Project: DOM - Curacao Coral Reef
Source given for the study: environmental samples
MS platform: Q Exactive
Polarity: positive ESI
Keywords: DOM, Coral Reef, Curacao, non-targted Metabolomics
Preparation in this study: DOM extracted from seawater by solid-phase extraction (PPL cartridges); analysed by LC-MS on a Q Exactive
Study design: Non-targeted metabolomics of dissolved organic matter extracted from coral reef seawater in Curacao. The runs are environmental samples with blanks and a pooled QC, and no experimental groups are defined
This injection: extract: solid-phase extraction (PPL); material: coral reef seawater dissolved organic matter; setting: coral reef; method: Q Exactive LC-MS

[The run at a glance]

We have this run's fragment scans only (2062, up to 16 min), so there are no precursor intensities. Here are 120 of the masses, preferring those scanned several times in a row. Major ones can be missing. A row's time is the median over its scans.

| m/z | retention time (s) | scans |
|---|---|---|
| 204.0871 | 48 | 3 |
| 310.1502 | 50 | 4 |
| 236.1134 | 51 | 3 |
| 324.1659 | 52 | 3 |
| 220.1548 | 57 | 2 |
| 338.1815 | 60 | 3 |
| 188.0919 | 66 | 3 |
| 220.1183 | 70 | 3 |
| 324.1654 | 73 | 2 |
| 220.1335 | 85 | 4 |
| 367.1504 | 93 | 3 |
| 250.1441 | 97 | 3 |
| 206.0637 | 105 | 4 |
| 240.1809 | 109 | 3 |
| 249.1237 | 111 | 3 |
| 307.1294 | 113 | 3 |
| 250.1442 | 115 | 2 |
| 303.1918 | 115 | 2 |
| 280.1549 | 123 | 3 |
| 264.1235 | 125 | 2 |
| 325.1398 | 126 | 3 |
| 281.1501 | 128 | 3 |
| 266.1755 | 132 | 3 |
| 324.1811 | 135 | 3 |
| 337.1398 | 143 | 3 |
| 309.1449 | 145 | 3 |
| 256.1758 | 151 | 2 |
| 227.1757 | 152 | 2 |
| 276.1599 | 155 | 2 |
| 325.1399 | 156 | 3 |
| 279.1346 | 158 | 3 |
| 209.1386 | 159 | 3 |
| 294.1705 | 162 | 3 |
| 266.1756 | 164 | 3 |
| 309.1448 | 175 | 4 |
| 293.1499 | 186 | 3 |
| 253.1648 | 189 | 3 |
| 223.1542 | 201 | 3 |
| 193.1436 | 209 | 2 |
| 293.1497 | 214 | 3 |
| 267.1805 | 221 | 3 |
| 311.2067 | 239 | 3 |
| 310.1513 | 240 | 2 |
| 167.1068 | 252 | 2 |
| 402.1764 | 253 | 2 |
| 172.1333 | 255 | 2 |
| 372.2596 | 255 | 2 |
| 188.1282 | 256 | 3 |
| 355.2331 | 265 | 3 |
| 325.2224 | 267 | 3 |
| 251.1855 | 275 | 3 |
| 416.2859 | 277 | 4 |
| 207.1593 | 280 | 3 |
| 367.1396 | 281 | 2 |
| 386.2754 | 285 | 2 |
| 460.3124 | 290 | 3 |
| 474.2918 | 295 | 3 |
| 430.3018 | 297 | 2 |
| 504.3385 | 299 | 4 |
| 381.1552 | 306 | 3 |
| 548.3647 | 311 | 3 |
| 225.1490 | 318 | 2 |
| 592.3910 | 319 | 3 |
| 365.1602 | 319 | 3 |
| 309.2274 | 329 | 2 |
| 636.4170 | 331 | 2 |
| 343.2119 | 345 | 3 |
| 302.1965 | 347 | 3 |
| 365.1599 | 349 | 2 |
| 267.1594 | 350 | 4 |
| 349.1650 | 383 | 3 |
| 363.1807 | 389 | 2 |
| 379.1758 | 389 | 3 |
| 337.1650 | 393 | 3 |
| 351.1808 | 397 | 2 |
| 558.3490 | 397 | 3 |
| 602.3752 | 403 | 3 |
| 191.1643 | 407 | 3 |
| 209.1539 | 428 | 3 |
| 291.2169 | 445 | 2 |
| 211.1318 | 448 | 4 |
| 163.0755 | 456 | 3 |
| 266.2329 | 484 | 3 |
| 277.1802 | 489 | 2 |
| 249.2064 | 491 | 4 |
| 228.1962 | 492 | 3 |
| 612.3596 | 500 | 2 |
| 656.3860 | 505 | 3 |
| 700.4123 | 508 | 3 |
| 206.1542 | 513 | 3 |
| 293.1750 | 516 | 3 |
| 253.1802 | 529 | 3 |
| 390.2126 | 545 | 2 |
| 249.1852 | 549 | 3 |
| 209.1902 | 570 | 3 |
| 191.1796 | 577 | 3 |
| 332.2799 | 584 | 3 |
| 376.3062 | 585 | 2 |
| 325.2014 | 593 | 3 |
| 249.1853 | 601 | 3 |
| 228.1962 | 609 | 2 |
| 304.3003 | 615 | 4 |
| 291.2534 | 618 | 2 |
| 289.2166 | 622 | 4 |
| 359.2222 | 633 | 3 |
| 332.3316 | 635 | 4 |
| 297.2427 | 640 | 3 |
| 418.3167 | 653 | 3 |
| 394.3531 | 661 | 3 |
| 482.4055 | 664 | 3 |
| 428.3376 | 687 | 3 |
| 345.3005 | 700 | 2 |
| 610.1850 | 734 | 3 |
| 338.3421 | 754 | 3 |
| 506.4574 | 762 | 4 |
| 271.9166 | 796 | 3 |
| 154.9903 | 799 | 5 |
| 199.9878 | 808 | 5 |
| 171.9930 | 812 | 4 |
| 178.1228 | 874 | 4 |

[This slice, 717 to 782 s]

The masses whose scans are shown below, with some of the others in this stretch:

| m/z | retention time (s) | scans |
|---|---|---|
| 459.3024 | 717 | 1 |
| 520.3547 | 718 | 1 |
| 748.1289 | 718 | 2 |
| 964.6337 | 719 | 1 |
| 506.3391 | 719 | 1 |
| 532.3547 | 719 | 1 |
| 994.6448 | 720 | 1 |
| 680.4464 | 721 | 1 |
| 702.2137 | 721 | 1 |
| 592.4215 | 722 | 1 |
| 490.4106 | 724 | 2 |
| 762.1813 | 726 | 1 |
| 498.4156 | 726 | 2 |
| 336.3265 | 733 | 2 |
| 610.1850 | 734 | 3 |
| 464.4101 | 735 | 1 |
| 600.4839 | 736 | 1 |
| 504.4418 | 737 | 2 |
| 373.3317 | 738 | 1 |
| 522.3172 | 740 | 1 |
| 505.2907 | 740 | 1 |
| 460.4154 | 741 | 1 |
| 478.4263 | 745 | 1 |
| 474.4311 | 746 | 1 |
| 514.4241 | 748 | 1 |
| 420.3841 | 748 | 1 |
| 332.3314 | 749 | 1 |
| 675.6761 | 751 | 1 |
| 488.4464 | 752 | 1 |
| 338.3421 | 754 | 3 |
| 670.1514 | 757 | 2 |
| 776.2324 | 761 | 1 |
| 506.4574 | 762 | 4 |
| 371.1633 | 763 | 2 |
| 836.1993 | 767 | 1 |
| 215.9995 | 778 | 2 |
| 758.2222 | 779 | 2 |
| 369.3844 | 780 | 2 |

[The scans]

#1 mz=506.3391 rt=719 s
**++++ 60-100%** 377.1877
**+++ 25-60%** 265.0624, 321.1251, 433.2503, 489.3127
[M+NH4]+ of C29H45O4P; best candidate, uncertain: bis(2,4-ditert-butylphenyl) methyl phosphate, COP(=O)(Oc1ccc(C(C)(C)C)cc1C(C)(C)C)Oc1ccc(C(C)(C)C)cc1C(C)(C)C.
Fragment ions: m/z 265.0624 C13H14O4P+; m/z 321.1251 C17H22O4P+; m/z 377.1877 C21H30O4P+; m/z 433.2503 C25H38O4P+ loss of C4H11N; m/z 489.3127 C29H46O4P+ loss of NH3
Chance of each structure for C29H45O4P [M+NH4]+: bis(2,4-ditert-butylphenyl) methyl phosphate, COP(=O)(Oc1ccc(C(C)(C)C)cc1C(C)(C)C)Oc1ccc(C(C)(C)C)cc1C(C)(C)C: 0.64; not listed: 0.36

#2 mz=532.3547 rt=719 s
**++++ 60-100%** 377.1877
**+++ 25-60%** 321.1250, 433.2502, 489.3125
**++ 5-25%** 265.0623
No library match. Tentative formulas, best first: C31H51NO4P+, score 0.18.

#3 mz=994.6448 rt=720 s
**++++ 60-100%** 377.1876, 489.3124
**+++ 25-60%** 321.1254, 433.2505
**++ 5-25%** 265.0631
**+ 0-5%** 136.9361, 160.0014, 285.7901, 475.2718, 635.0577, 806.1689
Appears at about the same time as scan 1, and together they fit one molecule, C29H45O4P, as [M+NH4]+ there and [2M+NH4]+ here. [2M+NH4]+ of C29H45O4P; best candidate, uncertain: bis(2,4-ditert-butylphenyl) methyl phosphate, COP(=O)(Oc1ccc(C(C)(C)C)cc1C(C)(C)C)Oc1ccc(C(C)(C)C)cc1C(C)(C)C. This ion alone may not settle the call.
Fragment ions: m/z 265.0631 C13H14O4P+; m/z 321.1254 C17H22O4P+; m/z 377.1876 C21H30O4P+; m/z 433.2505 C25H38O4P+; m/z 489.3124 C29H46O4P+

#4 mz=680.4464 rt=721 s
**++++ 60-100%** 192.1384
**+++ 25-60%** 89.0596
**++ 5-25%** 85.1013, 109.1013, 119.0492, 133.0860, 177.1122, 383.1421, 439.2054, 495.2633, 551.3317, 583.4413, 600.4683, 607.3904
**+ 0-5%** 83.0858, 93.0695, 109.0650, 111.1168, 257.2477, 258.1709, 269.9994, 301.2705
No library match. No formula scored well. By mass alone: 133.0860 C6H13O3+, 109.1013 C8H13+, 89.0596 C4H9O2+, 85.1013 C6H13+. Often a marker: 89.0596 (polyethylene glycol unit); isomers are possible.

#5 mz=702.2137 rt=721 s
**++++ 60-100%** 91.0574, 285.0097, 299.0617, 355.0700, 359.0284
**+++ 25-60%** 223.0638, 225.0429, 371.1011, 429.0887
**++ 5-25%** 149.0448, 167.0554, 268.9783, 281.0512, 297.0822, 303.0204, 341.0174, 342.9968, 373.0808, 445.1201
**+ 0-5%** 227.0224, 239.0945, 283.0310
Likely siloxane background ion.

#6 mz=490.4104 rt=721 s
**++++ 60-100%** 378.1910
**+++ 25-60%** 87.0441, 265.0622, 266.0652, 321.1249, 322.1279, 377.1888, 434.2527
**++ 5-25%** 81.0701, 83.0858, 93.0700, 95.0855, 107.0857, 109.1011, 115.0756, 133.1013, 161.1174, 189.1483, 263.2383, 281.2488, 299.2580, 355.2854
Composition C27H56NO6+; not identified further. A better scan would help confirm this.

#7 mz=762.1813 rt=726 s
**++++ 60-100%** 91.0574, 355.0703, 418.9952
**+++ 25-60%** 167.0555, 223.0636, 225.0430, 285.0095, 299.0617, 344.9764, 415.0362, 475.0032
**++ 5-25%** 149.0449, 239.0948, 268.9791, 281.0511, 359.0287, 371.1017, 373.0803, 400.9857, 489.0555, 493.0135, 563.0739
Likely siloxane background ion.

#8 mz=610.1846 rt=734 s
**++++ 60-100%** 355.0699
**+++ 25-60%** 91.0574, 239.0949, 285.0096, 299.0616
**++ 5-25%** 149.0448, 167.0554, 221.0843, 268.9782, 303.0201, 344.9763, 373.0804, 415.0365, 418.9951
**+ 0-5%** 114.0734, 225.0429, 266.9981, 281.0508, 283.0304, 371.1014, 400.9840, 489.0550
Likely siloxane background ion.

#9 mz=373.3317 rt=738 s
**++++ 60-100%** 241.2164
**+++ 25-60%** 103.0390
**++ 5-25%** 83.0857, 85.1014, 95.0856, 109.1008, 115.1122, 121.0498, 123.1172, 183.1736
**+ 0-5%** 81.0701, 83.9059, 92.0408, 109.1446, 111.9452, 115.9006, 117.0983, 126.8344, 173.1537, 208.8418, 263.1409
Ion C22H45O4+, likely [M+H]+ of C22H44O4; structure open. Likely class: Fatty Acyls.
Fragment ions: m/z 81.0701 C6H9+; m/z 83.0857 C6H11+; m/z 85.1014 C6H13+; m/z 95.0856 C7H11+; m/z 103.0390 C4H7O3+; m/z 109.1008 C8H13+; m/z 115.1122 C7H15O+; m/z 121.0498 C4H9O4+; m/z 123.1172 C9H15+; m/z 173.1537 C10H21O2+; m/z 183.1736 C12H23O+; m/z 241.2164 C15H29O2+

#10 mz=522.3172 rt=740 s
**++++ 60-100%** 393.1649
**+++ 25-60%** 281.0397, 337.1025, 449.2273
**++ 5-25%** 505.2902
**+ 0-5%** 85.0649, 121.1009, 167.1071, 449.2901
Tentative composition C29H49NO3PS+. This ion alone may not settle the call.
Fragment ions: m/z 337.1025 C17H22O3PS+; m/z 393.1649 C21H30O3PS+; m/z 449.2273 C25H38O3PS+ loss of C4H11N; m/z 505.2902 C29H46O3PS+ loss of NH3

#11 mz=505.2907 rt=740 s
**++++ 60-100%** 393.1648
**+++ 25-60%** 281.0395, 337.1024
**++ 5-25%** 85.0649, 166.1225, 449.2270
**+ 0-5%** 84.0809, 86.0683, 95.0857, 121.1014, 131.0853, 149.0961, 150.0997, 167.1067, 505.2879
Tentative composition C29H46O3PS+.
Fragment ions: m/z 281.0395 C13H14O3PS+; m/z 337.1024 C17H22O3PS+; m/z 393.1648 C21H30O3PS+; m/z 449.2270 C25H38O3PS+ loss of C4H8; m/z 505.2879 precursor
Chance of each structure for C29H45O3PS [M+H]+: CSP(=O)(Oc1ccc(C(C)(C)C)cc1C(C)(C)C)Oc1ccc(C(C)(C)C)cc1C(C)(C)C (in silico): 0.16; not listed: 0.84

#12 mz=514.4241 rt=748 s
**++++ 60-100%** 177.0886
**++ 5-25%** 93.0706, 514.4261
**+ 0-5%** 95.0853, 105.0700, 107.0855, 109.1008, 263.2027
Tentative composition C31H57NNaO3+. This ion alone may not settle the call.
Fragment ions: m/z 93.0706 C7H9+; m/z 177.0886 C9H14NaO2+; m/z 514.4261 precursor

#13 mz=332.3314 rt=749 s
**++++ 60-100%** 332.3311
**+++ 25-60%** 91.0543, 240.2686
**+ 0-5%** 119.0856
Tentatively Benzyl-dimethyl-tetradecylammonium, CCCCCCCCCCCCCC[N+](C)(C)Cc1ccccc1 or a related isomer (C23H42N, [M]+). Likely class: Benzene and substituted derivatives.
Fragment ions: m/z 91.0543 C7H7+; m/z 119.0856 C9H11+; m/z 240.2686 C16H34N+ loss of C7H8; m/z 332.3311 precursor

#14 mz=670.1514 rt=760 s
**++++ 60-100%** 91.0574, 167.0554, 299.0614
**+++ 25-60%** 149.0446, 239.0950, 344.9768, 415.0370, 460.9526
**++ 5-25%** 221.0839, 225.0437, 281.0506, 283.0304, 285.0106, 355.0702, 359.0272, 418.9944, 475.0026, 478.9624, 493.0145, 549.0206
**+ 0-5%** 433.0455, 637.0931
Likely siloxane background ion.

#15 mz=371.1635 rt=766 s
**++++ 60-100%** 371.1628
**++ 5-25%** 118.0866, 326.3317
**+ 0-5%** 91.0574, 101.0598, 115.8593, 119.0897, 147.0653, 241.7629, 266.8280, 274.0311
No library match. No formula scored well. By mass alone: 147.0653 C6H11O4+, 118.0866 C5H12NO2+, 101.0598 C5H9O2+.

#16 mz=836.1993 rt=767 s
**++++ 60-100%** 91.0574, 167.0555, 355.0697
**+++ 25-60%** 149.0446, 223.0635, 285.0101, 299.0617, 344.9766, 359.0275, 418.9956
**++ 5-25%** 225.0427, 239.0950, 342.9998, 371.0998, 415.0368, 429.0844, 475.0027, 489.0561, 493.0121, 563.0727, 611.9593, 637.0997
Likely siloxane background ion.

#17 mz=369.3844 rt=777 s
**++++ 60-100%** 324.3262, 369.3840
Likely Stearamidopropyl dimethylamine, CCCCCCCCCCCCCCCCCC(=O)NCCCN(C)C or a close isomer (C23H48N2O, [M+H]+). Likely class: Fatty Acyls.
Fragment ions: m/z 324.3262 C21H42NO+ loss of C2H7N; m/z 369.3840 precursor

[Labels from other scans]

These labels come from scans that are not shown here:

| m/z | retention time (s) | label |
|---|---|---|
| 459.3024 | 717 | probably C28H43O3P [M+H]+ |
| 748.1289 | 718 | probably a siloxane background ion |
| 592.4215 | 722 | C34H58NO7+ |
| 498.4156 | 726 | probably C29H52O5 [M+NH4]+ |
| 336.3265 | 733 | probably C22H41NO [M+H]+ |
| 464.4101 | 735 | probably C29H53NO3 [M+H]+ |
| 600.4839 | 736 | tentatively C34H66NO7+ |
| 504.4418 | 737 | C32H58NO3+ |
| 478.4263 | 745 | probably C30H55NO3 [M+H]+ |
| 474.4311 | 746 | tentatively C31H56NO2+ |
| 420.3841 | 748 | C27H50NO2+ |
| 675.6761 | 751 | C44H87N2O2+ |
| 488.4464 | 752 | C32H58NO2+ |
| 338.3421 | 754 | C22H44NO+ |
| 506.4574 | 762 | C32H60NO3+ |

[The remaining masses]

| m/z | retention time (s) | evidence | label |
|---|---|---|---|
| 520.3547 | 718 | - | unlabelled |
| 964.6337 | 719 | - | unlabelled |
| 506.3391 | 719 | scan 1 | tentatively bis(2,4-ditert-butylphenyl) methyl phosphate, C29H45O4P [M+NH4]+, usually a lab contaminant |
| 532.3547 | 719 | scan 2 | unlabelled |
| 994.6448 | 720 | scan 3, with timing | probably [2M+NH4]+ of the molecule that gives 506.3391 (tentatively bis(2,4-ditert-butylphenyl) methyl phosphate), usually a lab contaminant |
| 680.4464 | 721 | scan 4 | unlabelled |
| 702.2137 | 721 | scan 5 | probably a siloxane background ion |
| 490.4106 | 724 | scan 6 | probably C27H56NO6+ |
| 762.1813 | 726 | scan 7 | probably a siloxane background ion |
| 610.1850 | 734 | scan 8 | probably a siloxane background ion |
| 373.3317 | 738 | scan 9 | probably C22H44O4 [M+H]+ |
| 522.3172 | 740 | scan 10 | tentatively C29H49NO3PS+ |
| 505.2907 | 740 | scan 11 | tentatively C29H46O3PS+ |
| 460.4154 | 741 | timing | probably [M+H-H2O]+ of the molecule that gives 478.4263 (C30H55NO3) |
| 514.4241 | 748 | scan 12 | tentatively C31H57NNaO3+ |
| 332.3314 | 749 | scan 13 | tentatively Benzyl-dimethyl-tetradecylammonium or an isomer, C23H42N [M]+, usually a lab contaminant |
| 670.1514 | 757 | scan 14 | probably a siloxane background ion |
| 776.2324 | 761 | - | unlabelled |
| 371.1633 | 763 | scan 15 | unlabelled |
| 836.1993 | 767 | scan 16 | probably a siloxane background ion |
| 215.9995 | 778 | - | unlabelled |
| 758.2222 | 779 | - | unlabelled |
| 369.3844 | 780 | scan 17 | likely Stearamidopropyl dimethylamine or an isomer, C23H48N2O [M+H]+, usually a lab contaminant |

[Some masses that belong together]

- At 719 s, 2 masses probably come from one molecule, tentatively bis(2,4-ditert-butylphenyl) methyl phosphate (C29H45O4P), usually a lab contaminant: 506.3391 [M+NH4]+ and 994.6448 [2M+NH4]+.
- At 745 s, 2 masses probably come from one molecule, C30H55NO3: 478.4263 [M+H]+ and 460.4154 [M+H-H2O]+.